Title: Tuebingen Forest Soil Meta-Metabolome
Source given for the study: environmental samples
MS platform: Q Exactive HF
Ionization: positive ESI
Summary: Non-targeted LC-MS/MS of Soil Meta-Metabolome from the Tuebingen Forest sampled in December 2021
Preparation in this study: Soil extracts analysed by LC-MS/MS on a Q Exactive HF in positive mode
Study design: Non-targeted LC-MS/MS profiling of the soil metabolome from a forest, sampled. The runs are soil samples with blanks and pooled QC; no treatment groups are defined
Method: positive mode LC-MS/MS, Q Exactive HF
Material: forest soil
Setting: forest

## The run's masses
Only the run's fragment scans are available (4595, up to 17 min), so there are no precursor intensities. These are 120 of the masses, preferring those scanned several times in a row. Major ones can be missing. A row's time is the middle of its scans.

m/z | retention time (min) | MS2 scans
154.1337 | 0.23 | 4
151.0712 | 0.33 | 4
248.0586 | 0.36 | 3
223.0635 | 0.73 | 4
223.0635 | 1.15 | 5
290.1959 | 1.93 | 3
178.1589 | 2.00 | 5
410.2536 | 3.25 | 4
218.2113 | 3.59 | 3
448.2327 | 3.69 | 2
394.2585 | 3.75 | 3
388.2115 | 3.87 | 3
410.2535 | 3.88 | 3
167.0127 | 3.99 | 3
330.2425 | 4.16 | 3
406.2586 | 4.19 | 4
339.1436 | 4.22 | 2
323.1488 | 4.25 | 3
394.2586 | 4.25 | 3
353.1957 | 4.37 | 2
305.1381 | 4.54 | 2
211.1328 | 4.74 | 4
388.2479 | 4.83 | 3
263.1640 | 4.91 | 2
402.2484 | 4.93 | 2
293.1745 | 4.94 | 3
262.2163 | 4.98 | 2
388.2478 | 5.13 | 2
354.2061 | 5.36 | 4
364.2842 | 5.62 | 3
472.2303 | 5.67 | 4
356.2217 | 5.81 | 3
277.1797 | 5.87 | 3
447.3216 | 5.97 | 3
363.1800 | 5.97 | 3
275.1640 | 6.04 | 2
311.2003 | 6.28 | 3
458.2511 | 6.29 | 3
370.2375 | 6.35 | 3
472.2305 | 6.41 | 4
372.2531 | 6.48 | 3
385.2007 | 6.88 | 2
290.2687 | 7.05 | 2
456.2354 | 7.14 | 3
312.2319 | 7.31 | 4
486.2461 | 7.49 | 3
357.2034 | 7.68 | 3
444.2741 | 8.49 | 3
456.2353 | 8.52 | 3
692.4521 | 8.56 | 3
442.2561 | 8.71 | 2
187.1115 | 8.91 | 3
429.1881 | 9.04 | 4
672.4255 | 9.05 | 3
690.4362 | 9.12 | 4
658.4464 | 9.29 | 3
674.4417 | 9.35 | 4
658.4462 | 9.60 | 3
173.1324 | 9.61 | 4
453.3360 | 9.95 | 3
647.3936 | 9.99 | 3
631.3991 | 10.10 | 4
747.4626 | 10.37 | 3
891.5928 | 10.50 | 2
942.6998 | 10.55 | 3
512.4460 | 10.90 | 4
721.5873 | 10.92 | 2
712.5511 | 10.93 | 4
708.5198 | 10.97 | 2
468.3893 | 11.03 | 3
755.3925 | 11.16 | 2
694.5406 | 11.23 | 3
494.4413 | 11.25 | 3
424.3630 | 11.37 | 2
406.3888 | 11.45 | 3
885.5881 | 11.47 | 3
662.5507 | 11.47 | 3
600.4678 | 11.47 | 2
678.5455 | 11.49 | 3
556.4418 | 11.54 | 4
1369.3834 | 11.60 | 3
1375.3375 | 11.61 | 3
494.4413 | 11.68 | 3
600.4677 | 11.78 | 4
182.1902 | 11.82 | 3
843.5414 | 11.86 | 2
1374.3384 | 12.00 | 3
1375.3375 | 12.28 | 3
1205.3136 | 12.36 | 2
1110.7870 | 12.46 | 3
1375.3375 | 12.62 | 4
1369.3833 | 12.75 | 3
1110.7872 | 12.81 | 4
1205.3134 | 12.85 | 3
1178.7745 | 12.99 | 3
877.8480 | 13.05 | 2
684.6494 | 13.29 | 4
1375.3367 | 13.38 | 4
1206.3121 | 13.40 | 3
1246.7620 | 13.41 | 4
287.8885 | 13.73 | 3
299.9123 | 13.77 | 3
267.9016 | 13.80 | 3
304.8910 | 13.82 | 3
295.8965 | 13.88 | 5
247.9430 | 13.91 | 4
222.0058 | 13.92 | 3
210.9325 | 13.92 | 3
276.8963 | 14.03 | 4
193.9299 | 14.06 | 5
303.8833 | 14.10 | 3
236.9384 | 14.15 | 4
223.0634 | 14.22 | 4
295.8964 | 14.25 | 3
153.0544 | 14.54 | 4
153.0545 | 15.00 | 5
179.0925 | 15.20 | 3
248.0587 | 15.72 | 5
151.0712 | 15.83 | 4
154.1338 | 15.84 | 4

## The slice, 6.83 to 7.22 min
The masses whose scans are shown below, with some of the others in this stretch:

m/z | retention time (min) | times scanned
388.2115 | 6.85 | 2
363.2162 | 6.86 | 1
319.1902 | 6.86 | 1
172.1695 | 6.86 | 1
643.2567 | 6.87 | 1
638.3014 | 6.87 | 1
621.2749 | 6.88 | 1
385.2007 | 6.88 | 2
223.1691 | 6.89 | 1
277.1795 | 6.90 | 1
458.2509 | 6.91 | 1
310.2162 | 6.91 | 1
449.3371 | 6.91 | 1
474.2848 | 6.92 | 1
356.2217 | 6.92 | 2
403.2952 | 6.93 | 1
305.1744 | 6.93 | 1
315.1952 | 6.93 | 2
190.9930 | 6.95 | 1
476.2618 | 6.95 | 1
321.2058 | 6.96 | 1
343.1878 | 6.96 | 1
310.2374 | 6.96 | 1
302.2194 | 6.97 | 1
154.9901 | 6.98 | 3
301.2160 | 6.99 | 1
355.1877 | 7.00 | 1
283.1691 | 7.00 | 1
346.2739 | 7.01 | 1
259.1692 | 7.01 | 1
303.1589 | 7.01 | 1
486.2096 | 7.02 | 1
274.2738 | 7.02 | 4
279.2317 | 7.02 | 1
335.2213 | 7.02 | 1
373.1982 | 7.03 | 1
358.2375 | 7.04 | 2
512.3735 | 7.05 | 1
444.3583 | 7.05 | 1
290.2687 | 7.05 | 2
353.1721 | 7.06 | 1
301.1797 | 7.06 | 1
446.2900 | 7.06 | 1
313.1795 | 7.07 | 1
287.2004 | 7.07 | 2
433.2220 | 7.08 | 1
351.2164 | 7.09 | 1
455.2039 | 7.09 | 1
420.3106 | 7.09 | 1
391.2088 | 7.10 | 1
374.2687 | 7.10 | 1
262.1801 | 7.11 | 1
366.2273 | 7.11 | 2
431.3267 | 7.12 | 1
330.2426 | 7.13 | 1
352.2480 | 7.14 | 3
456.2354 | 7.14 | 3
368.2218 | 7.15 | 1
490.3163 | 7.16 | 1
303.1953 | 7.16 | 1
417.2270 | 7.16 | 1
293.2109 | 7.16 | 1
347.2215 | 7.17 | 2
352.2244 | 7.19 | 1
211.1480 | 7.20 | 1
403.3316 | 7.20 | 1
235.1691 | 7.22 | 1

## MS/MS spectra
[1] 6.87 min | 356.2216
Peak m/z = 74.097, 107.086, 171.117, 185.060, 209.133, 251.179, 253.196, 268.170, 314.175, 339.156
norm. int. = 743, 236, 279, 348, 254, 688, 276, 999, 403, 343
The ion is C22H30NO3+.
Peaks:
- m/z 74.097 C4H12N+
- m/z 107.086 C8H11+
- m/z 185.060 C12H9O2+
- m/z 209.133 C16H17+
- m/z 251.179 C19H23+
- m/z 253.196 C19H25+
- m/z 268.170 C18H22NO+ (C4H8O2 lost)
- m/z 314.175 C19H24NO3+ (C3H6 lost)

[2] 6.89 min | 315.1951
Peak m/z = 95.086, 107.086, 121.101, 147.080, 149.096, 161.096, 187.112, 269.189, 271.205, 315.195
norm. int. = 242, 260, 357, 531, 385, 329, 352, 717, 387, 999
Likely formula C20H26O3 ([M+H]+, ion C20H27O3+).
Peaks:
- m/z 95.086 C7H11+
- m/z 107.086 C8H11+
- m/z 147.080 C10H11O+
- m/z 149.096 C10H13O+
- m/z 161.096 C11H13O+
- m/z 187.112 C13H15O+
- m/z 269.189 C19H25O+ (CH2O2 lost)
- m/z 271.205 C19H27O+ (CO2 lost)
- m/z 315.195 C20H27O3+ precursor

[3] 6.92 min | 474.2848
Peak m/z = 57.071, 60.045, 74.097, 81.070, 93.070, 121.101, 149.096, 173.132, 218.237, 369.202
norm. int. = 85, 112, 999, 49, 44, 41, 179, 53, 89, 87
Low-mass fragments fit 149.096 C10H13O+.

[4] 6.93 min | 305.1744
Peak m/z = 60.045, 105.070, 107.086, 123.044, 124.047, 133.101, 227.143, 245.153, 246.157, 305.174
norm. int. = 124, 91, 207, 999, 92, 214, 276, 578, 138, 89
Likely formula C18H24O4 ([M+H]+, ion C18H25O4+).
Peaks:
- m/z 105.070 C8H9+
- m/z 107.086 C8H11+
- m/z 123.044 C7H7O2+
- m/z 227.143 C16H19O+ (C2H6O3 lost)
- m/z 245.153 C16H21O2+ (C2H4O2 lost)
- m/z 305.174 C18H25O4+ precursor
Ranked candidates for C18H24O4 [M+H]+:
- COC(=O)C1(C)CCCC2(C)C3CCC(=O)C=C3C(=O)CC12 (in silico) (0.19)
- COC(=O)C12CCC3CC(=O)CCC3(C)C1CC=C(C)C2=O (0.04)
- C=C(C)C1CC=C(C)C(=O)C1(CCC=CC(C)=O)C(=O)OC (0.04)
- other (0.73)

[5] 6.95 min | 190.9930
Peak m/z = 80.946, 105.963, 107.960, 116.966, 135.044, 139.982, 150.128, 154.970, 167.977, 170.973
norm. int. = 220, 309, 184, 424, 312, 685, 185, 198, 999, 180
Reads as inorganic or metal-containing ion.

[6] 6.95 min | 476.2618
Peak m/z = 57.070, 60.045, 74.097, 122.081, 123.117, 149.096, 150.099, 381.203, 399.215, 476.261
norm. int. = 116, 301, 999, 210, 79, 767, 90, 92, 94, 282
Ion formula probably C24H39NNaO7+. Another ion of the same compound would help confirm this.
Peaks:
- m/z 57.070 C4H9+
- m/z 60.045 C2H6NO+
- m/z 74.097 C4H12N+
- m/z 122.081 C4H12NO3+
- m/z 123.117 C9H15+
- m/z 149.096 C10H13O+
- m/z 399.215 C22H32NaO5+ (C2H7NO2 lost)
- m/z 476.261 C24H39NNaO7+ precursor

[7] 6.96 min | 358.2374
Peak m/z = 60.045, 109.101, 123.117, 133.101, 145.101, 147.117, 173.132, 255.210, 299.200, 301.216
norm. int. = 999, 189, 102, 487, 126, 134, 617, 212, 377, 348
The ion is C22H32NO3+. Class: Prenol lipids.
Peaks:
- m/z 60.045 C2H6NO+
- m/z 109.101 C8H13+
- m/z 123.117 C9H15+
- m/z 255.210 C19H27+
- m/z 299.200 C20H27O2+ (C2H5NO lost)
- m/z 301.216 C20H29O2+ (C2H3NO lost)

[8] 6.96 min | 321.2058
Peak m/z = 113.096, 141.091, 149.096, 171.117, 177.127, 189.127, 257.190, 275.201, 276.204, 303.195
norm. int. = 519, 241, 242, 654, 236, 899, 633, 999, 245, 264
Likely formula C19H28O4 ([M+H]+, ion C19H29O4+).
Peaks:
- m/z 113.096 C7H13O+
- m/z 141.091 C8H13O2+
- m/z 149.096 C10H13O+
- m/z 177.127 C12H17O+
- m/z 189.127 C13H17O+
- m/z 257.190 C18H25O+ (CH2O2 + H2O lost)
- m/z 275.201 C18H27O2+ (CH2O2 lost)
- m/z 303.195 C19H27O3+ (H2O lost)

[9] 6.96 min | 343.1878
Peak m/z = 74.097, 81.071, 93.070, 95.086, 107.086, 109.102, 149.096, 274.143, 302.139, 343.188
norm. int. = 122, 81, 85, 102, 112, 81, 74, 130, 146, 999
Likely formula C19H28O4 ([M+Na]+, ion C19H28NaO4+). Another ion of the same compound would help confirm this.
Peaks:
- m/z 81.071 C6H9+
- m/z 93.070 C7H9+
- m/z 95.086 C7H11+
- m/z 107.086 C8H11+
- m/z 109.102 C8H13+
- m/z 149.096 C10H13O+
- m/z 343.188 C19H28NaO4+ precursor

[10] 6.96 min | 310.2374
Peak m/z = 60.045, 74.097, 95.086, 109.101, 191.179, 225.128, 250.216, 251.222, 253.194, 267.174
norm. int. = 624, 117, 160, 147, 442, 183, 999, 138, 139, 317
The ion is C18H32NO3+.
Peaks:
- m/z 60.045 C2H6NO+
- m/z 74.097 C4H12N+
- m/z 95.086 C7H11+
- m/z 109.101 C8H13+
- m/z 191.179 C14H23+
- m/z 250.216 C16H28NO+ (C2H4O2 lost)

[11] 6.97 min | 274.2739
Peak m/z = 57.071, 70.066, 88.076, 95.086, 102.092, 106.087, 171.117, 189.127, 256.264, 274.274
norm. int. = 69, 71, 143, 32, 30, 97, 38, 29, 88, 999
The ion is C16H36NO2+.
Peaks:
- m/z 57.071 C4H9+
- m/z 95.086 C7H11+
- m/z 256.264 C16H34NO+ (H2O lost)
- m/z 274.274 C16H36NO2+ precursor

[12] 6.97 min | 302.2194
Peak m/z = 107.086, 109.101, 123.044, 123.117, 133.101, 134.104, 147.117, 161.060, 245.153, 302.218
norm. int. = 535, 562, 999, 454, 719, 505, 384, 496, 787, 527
The ion is C20H29O2+. What was isolated is the M+1 isotope of that ion.

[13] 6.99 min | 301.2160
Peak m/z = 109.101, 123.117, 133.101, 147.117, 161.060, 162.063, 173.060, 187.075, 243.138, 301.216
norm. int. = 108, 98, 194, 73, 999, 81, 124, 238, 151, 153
The ion is C20H29O2+. May be an in-source fragment.
Peaks:
- m/z 109.101 C8H13+
- m/z 123.117 C9H15+
- m/z 161.060 C10H9O2+
- m/z 173.060 C11H9O2+
- m/z 187.075 C12H11O2+
- m/z 243.138 C16H19O2+ (C4H10 lost)
- m/z 301.216 C20H29O2+ precursor

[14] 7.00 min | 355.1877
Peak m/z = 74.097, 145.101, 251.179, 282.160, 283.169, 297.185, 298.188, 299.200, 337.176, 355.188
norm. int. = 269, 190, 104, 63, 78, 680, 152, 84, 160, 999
Likely formula C20H28O4 ([M+Na]+, ion C20H28NaO4+).
Peaks:
- m/z 251.179 C19H23+
- m/z 283.169 C19H23O2+
- m/z 297.185 C20H25O2+
- m/z 355.188 C20H28NaO4+ precursor

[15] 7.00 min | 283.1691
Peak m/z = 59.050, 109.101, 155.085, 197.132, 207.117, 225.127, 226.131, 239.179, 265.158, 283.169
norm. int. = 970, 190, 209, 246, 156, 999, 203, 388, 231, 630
The ion is C19H23O2+.
Peaks:
- m/z 59.050 C3H7O+
- m/z 109.101 C8H13+
- m/z 155.085 C12H11+
- m/z 197.132 C15H17+ (C4H6O2 lost)
- m/z 207.117 C16H15+ (C3H8O2 lost)
- m/z 225.127 C16H17O+ (C3H6O lost)
- m/z 239.179 C18H23+ (CO2 lost)
- m/z 265.158 C19H21O+ (H2O lost)
- m/z 283.169 C19H23O2+ precursor

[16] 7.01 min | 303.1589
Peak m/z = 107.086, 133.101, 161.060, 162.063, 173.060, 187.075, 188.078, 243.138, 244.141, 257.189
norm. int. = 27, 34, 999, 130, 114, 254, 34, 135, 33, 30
Likely formula C18H22O4 ([M+H]+, ion C18H23O4+).
Peaks:
- m/z 161.060 C10H9O2+
- m/z 173.060 C11H9O2+
- m/z 187.075 C12H11O2+
- m/z 243.138 C16H19O2+ (C2H4O2 lost)
Ranked candidates for C18H22O4 [M+H]+:
- COC(=O)C1(C)CCCC2(C)c3ccc(O)cc3C(=O)CC12 (0.10)
- COC(=O)C1(C)CCCC2(C)c3cc(O)c(O)cc3C=CC12 (0.08)
- COC(=O)C1(C)CCCC2(C)c3cc(O)ccc3C(=O)CC12 (in silico) (0.03)
- other (0.79)

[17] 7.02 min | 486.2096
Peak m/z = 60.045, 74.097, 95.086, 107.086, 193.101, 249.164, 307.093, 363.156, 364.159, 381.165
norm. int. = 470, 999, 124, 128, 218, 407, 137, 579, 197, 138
Low-mass fragments fit 107.086 C8H11+, 95.086 C7H11+.

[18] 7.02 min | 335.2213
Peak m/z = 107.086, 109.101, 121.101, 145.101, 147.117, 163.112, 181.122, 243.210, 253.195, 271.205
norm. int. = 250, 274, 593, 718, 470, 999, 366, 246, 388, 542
Likely formula C20H30O4 ([M+H]+, ion C20H31O4+).
Peaks:
- m/z 107.086 C8H11+
- m/z 109.101 C8H13+
- m/z 163.112 C11H15O+
- m/z 181.122 C11H17O2+
- m/z 243.210 C18H27+ (C2H4O4 lost)
- m/z 253.195 C19H25+
- m/z 271.205 C19H27O+ (CH2O2 + H2O lost)
Ranked candidates for C20H30O4 [M+H]+:
- C=CC1(C)CC(O)C2(CCC3C(C)(C(=O)O)CCCC3(C)C2=O)C1 (0.14)
- CC1(C(=O)O)CCCC2(C)C3CCC4CC3(CCC12)CC4C(=O)O (0.06)
- CC(C)C1=CC23CCC4C(C)(C(=O)O)CCCC4(C)C2CC1OO3 (0.05)
- CC1C(=O)C23CCC4C(C)(C(=O)O)CCCC4(C)C2(O)CCC1C3 (0.04)
- Agathic acid, C=C1CCC2C(C)(C(=O)O)CCCC2(C)C1CCC(C)=CC(=O)O (0.03)
- other (0.68)

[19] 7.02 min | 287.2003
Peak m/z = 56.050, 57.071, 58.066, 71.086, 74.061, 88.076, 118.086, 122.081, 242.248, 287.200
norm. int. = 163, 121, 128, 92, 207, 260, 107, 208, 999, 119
The ion is C19H27O2+. A better scan would help confirm this. Some main peaks are unassigned, so the spectrum may be mixed.

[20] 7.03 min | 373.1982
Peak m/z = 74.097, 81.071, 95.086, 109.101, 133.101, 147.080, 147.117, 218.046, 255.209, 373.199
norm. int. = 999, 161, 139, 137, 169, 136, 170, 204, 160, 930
Likely formula C20H30O5 ([M+Na]+, ion C20H30NaO5+).
Peaks:
- m/z 81.071 C6H9+
- m/z 95.086 C7H11+
- m/z 109.101 C8H13+
- m/z 147.080 C10H11O+
- m/z 373.199 C20H30NaO5+ precursor

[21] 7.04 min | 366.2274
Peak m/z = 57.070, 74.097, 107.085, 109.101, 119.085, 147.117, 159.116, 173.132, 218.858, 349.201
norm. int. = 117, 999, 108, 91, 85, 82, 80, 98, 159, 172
The ion is C20H32NO5+.
Peaks:
- m/z 57.070 C4H9+
- m/z 107.085 C8H11+
- m/z 109.101 C8H13+
- m/z 119.085 C9H11+
- m/z 349.201 C20H29O5+ (NH3 lost)

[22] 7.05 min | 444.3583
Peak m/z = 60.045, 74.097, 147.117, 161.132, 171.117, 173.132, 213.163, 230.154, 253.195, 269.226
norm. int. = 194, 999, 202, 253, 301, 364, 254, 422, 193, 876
Low-mass fragments fit 161.132 C12H17+.

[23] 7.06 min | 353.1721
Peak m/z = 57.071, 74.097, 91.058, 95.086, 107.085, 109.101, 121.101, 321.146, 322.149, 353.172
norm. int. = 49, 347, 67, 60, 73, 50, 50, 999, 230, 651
Likely formula C20H26O4 ([M+Na]+, ion C20H26NaO4+).
Peaks:
- m/z 57.071 C4H9+
- m/z 95.086 C7H11+
- m/z 107.085 C8H11+
- m/z 109.101 C8H13+
- m/z 321.146 C19H22NaO3+ (CH4O lost)
- m/z 353.172 C20H26NaO4+ precursor

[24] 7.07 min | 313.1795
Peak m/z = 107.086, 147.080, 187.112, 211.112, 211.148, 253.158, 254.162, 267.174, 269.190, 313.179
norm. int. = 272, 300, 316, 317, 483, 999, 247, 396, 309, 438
The ion is C20H25O3+.
Peaks:
- m/z 107.086 C8H11+
- m/z 147.080 C10H11O+
- m/z 187.112 C13H15O+
- m/z 211.112 C15H15O+
- m/z 211.148 C16H19+
- m/z 253.158 C18H21O+ (C2H4O2 lost)
- m/z 267.174 C19H23O+ (CH2O2 lost)
- m/z 269.190 C19H25O+ (CO2 lost)
- m/z 313.179 C20H25O3+ precursor

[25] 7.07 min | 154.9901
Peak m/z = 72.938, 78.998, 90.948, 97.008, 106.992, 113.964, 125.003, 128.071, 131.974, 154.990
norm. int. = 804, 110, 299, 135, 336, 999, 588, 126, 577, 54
Likely iron adduct ion: FeC4H7N2O+.

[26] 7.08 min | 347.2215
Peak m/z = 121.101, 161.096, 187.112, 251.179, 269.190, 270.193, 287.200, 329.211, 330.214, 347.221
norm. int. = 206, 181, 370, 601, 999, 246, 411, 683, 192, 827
Likely formula C21H30O4 ([M+H]+, ion C21H31O4+).
Peaks:
- m/z 161.096 C11H13O+
- m/z 187.112 C13H15O+
- m/z 251.179 C19H23+
- m/z 269.190 C19H25O+ (C2H6O3 lost)
- m/z 287.200 C19H27O2+ (C2H4O2 lost)
- m/z 329.211 C21H29O3+ (H2O lost)
- m/z 347.221 C21H31O4+ precursor

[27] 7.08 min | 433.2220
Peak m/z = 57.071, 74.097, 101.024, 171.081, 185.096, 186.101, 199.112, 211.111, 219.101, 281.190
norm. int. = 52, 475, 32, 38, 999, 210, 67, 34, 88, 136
Likely formula C24H32O7 ([M+H]+, ion C24H33O7+).
Peaks:
- m/z 57.071 C4H9+
- m/z 185.096 C13H13O+
- m/z 199.112 C14H15O+
- m/z 219.101 C13H15O3+
- m/z 281.190 C20H25O+

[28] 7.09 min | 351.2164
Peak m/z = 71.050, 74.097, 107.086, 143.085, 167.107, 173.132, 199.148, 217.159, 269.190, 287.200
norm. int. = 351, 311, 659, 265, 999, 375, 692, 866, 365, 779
The ion is C20H31O5+.
Peaks:
- m/z 71.050 C4H7O+
- m/z 107.086 C8H11+
- m/z 143.085 C11H11+
- m/z 167.107 C10H15O2+
- m/z 199.148 C15H19+
- m/z 217.159 C15H21O+
- m/z 269.190 C19H25O+
- m/z 287.200 C19H27O2+ (CH2O2 + H2O lost)

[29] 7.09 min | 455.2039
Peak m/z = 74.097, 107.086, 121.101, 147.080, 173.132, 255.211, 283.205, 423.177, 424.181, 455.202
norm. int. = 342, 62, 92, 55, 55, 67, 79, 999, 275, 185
Appears at about the same time as scan 27, and the two masses fit one molecule, C24H32O7, as [M+H]+ there and [M+Na]+ here. So this ion is probably C24H32NaO7+.
Peaks:
- m/z 107.086 C8H11+
- m/z 147.080 C10H11O+
- m/z 255.211 C19H27+
- m/z 283.205 C20H27O+
- m/z 423.177 C23H28NaO6+ (CH4O lost)
- m/z 455.202 C24H32NaO7+ precursor

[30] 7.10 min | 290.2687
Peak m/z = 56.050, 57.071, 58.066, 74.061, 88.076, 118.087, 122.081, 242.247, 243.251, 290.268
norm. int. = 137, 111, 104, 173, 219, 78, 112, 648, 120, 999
The ion is C16H36NO3+.
Peaks:
- m/z 56.050 C3H6N+
- m/z 57.071 C4H9+
- m/z 58.066 C3H8N+
- m/z 74.061 C3H8NO+
- m/z 88.076 C4H10NO+
- m/z 118.087 C5H12NO2+
- m/z 122.081 C4H12NO3+
- m/z 242.247 C15H32NO+ (CH4O2 lost)
- m/z 290.268 C16H36NO3+ precursor
Ranked candidates for C16H35NO3 [M+H]+:
- N,N-bis(2-hydroxyethyl)dodecan-1-amine oxide, CCCCCCCCCCCC[N+]([O-])(CCO)CCO (0.52)
- other (0.48)

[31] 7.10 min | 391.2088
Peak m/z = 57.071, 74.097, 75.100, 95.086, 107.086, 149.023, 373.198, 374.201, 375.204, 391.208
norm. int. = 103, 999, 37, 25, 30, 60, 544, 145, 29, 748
Likely formula C20H32O6 ([M+Na]+, ion C20H32NaO6+).

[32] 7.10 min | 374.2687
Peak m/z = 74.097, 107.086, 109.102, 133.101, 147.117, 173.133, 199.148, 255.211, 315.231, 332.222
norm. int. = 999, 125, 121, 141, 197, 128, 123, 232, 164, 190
Likely formula C23H35NO3 ([M+H]+, ion C23H36NO3+).
Peaks:
- m/z 74.097 C4H12N+
- m/z 107.086 C8H11+
- m/z 109.102 C8H13+
- m/z 199.148 C15H19+
- m/z 255.211 C19H27+
- m/z 315.231 C21H31O2+ (C2H5NO lost)
- m/z 332.222 C20H30NO3+ (C3H6 lost)

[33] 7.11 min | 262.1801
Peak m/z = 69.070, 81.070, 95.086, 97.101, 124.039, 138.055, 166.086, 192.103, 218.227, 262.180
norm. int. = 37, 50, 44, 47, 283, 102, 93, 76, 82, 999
Likely formula C16H23NO2 ([M+H]+, ion C16H24NO2+).
Peaks:
- m/z 69.070 C5H9+
- m/z 81.070 C6H9+
- m/z 95.086 C7H11+
- m/z 97.101 C7H13+
- m/z 124.039 C6H6NO2+
- m/z 138.055 C7H8NO2+
- m/z 166.086 C9H12NO2+ (C7H12 lost)
- m/z 192.103 C11H14NO2+ (C5H10 lost)
- m/z 262.180 C16H24NO2+ precursor
Ranked candidates for C16H23NO2 [M+H]+:
- deoxy-PF1140, CC1CC(C)C2c3c(ccnc3O)OC(C)C2(C)C1 (0.06)
- C=CC1(C)CC(C)CC(C)C1c1c(O)cc[nH]c1=O (0.06)
- other (0.88)

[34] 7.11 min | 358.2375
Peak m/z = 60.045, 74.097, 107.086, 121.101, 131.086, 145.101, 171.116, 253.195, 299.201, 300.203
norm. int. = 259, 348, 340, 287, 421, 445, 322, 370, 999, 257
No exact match. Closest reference: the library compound, C=CC1(C)C=C2C(O)CC3C(C)(C(=O)O)CCCC3(C)C2CC1 ([M+CH3CN+H]+ 360.2533), shifted by -2.0157 (-H2). Formula C20H28O3, [M+CH3CN+H]+. The scaffold is a hypothesis.
Peaks:
- m/z 107.086 C8H11+
- m/z 253.195 C19H25+
- m/z 299.201 C20H27O2+ (C2H5NO lost)

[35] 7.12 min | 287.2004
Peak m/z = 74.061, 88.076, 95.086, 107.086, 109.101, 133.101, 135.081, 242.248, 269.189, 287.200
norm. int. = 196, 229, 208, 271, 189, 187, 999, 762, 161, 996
The ion is C19H27O2+.
Peaks:
- m/z 95.086 C7H11+
- m/z 107.086 C8H11+
- m/z 109.101 C8H13+
- m/z 135.081 C9H11O+
- m/z 269.189 C19H25O+ (H2O lost)
- m/z 287.200 C19H27O2+ precursor

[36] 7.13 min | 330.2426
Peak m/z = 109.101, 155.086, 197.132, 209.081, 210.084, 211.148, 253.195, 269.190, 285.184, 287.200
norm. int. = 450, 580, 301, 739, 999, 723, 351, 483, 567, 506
Ion formula probably C21H32NO2+.
Peaks:
- m/z 109.101 C8H13+
- m/z 155.086 C12H11+
- m/z 197.132 C15H17+
- m/z 211.148 C16H19+
- m/z 253.195 C19H25+ (C2H7NO2 lost)
- m/z 269.190 C19H25O+ (C2H7NO lost)
- m/z 285.184 C19H25O2+ (C2H7N lost)
- m/z 287.200 C19H27O2+ (C2H5N lost)

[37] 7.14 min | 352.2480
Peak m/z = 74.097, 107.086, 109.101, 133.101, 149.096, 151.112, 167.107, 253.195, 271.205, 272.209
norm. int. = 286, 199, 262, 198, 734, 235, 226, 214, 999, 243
The ion is C20H34NO4+.
Peaks:
- m/z 107.086 C8H11+
- m/z 109.101 C8H13+
- m/z 149.096 C10H13O+
- m/z 151.112 C10H15O+
- m/z 167.107 C10H15O2+
- m/z 253.195 C19H25+
- m/z 271.205 C19H27O+

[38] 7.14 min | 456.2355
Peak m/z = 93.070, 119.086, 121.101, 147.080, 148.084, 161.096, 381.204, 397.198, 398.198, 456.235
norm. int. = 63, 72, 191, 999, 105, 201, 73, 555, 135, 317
Low-mass fragments fit 119.086 C9H11+, 93.070 C7H9+. Ranked ion formulas (unconfirmed): C19H39NO9P+ 0.32; C24H35NNaO6+ 0.16; C21H39KNO7+ 0.08.

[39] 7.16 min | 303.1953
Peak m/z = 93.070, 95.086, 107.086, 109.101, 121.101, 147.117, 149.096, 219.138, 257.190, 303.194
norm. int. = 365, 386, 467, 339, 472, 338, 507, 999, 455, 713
The ion is C19H27O3+.
Peaks:
- m/z 93.070 C7H9+
- m/z 95.086 C7H11+
- m/z 107.086 C8H11+
- m/z 109.101 C8H13+
- m/z 149.096 C10H13O+
- m/z 219.138 C14H19O2+ (C5H8O lost)
- m/z 257.190 C18H25O+ (CH2O2 lost)
- m/z 303.194 C19H27O3+ precursor

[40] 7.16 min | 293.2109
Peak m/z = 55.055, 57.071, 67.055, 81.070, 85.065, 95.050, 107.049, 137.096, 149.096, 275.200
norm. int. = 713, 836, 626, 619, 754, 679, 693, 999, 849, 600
Likely formula C18H28O3 ([M+H]+, ion C18H29O3+).
Peaks:
- m/z 55.055 C4H7+
- m/z 57.071 C4H9+
- m/z 67.055 C5H7+
- m/z 81.070 C6H9+
- m/z 85.065 C5H9O+
- m/z 95.050 C6H7O+
- m/z 107.049 C7H7O+
- m/z 137.096 C9H13O+
- m/z 149.096 C10H13O+
- m/z 275.200 C18H27O2+ (H2O lost)

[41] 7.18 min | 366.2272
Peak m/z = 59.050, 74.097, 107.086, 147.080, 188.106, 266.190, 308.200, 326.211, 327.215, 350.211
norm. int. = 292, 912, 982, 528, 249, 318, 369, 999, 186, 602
The ion is C20H32NO5+.
Peaks:
- m/z 59.050 C3H7O+
- m/z 107.086 C8H11+
- m/z 147.080 C10H11O+
- m/z 188.106 C12H14NO+
- m/z 266.190 C19H24N+

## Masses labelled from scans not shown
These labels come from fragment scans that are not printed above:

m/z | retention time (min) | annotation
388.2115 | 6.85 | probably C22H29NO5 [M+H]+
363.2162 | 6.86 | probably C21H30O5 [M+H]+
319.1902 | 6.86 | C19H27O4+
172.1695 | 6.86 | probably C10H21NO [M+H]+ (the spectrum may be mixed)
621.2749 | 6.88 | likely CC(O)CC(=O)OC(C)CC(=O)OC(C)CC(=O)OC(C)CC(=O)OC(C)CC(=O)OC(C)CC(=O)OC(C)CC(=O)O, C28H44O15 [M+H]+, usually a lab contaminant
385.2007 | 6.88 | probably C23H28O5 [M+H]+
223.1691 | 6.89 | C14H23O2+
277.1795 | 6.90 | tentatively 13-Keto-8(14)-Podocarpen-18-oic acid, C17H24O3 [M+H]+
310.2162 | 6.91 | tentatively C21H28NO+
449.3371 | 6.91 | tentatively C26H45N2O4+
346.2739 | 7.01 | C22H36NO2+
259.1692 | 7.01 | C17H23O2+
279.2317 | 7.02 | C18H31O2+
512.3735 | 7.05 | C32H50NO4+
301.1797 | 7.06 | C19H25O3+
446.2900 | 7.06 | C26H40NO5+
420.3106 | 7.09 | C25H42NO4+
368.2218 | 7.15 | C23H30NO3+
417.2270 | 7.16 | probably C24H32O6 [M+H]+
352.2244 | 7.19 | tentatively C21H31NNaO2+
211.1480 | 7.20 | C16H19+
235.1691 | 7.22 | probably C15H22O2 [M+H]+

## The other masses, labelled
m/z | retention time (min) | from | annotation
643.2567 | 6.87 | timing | probably [M+Na]+ of the molecule that gives 621.2749 (C28H44O15), usually a lab contaminant
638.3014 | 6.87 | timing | probably [M+NH4]+ of the molecule that gives 621.2749 (C28H44O15), usually a lab contaminant
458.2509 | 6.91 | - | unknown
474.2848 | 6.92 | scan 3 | unknown
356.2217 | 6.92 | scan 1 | C22H30NO3+
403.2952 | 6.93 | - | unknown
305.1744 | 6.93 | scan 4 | probably C18H24O4 [M+H]+
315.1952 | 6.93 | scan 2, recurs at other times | probably C20H26O3 [M+H]+ (perhaps background, or a peak's tail)
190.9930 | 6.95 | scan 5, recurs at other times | probably an inorganic or metal-containing ion (perhaps background, or a peak's tail)
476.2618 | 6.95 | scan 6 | tentatively C24H39NNaO7+
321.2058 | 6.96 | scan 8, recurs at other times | probably C19H28O4 [M+H]+ (perhaps background, or a peak's tail)
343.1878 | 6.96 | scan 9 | probably C19H28O4 [M+Na]+
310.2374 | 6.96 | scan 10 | C18H32NO3+
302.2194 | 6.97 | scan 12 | perhaps an isotope peak of C20H29O2+
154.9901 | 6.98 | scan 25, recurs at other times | probably an iron adduct ion (perhaps background, or a peak's tail)
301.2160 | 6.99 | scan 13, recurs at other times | C20H29O2+ (perhaps background, or a peak's tail)
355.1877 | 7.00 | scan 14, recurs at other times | probably C20H28O4 [M+Na]+ (perhaps background, or a peak's tail)
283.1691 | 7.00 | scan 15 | C19H23O2+
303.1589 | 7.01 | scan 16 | probably C18H22O4 [M+H]+
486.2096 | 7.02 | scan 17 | unknown
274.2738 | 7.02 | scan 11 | C16H36NO2+
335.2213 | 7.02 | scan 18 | probably C20H30O4 [M+H]+
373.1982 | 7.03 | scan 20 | probably C20H30O5 [M+Na]+
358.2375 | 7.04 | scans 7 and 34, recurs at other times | probably C20H28O3 [M+CH3CN+H]+ (perhaps background, or a peak's tail)
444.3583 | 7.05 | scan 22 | unknown
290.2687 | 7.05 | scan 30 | C16H36NO3+
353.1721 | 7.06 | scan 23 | probably C20H26O4 [M+Na]+
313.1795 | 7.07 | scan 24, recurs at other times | C20H25O3+ (perhaps background, or a peak's tail)
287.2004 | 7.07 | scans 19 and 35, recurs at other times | probably C19H27O2+ (the spectrum may be mixed) (perhaps background, or a peak's tail)
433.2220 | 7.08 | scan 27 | probably C24H32O7 [M+H]+
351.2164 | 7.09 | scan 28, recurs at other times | C20H31O5+ (perhaps background, or a peak's tail)
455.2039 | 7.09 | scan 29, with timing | probably [M+Na]+ of the molecule that gives 433.2220 (C24H32O7)
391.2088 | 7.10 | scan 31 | probably C20H32O6 [M+Na]+
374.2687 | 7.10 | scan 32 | probably C23H35NO3 [M+H]+
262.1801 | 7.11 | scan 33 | probably C16H23NO2 [M+H]+
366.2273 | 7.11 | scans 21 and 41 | C20H32NO5+
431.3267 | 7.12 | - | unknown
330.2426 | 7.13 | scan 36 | tentatively C21H32NO2+
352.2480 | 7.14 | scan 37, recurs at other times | C20H34NO4+ (perhaps background, or a peak's tail)
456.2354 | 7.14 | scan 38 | unknown
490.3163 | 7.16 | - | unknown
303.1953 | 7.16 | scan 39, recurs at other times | C19H27O3+ (perhaps background, or a peak's tail)
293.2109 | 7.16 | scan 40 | probably C18H28O3 [M+H]+
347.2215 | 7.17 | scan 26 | probably C21H30O4 [M+H]+
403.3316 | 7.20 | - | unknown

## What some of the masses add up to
- At 6.88 min, 3 masses probably come from one molecule, likely CC(O)CC(=O)OC(C)CC(=O)OC(C)CC(=O)OC(C)CC(=O)OC(C)CC(=O)OC(C)CC(=O)OC(C)CC(=O)O (C28H44O15), usually a lab contaminant: 621.2749 [M+H]+, 643.2567 [M+Na]+ and 638.3014 [M+NH4]+.
- At 7.08 min, 2 masses probably come from one molecule, C24H32O7: 433.2220 [M+H]+ and 455.2039 [M+Na]+.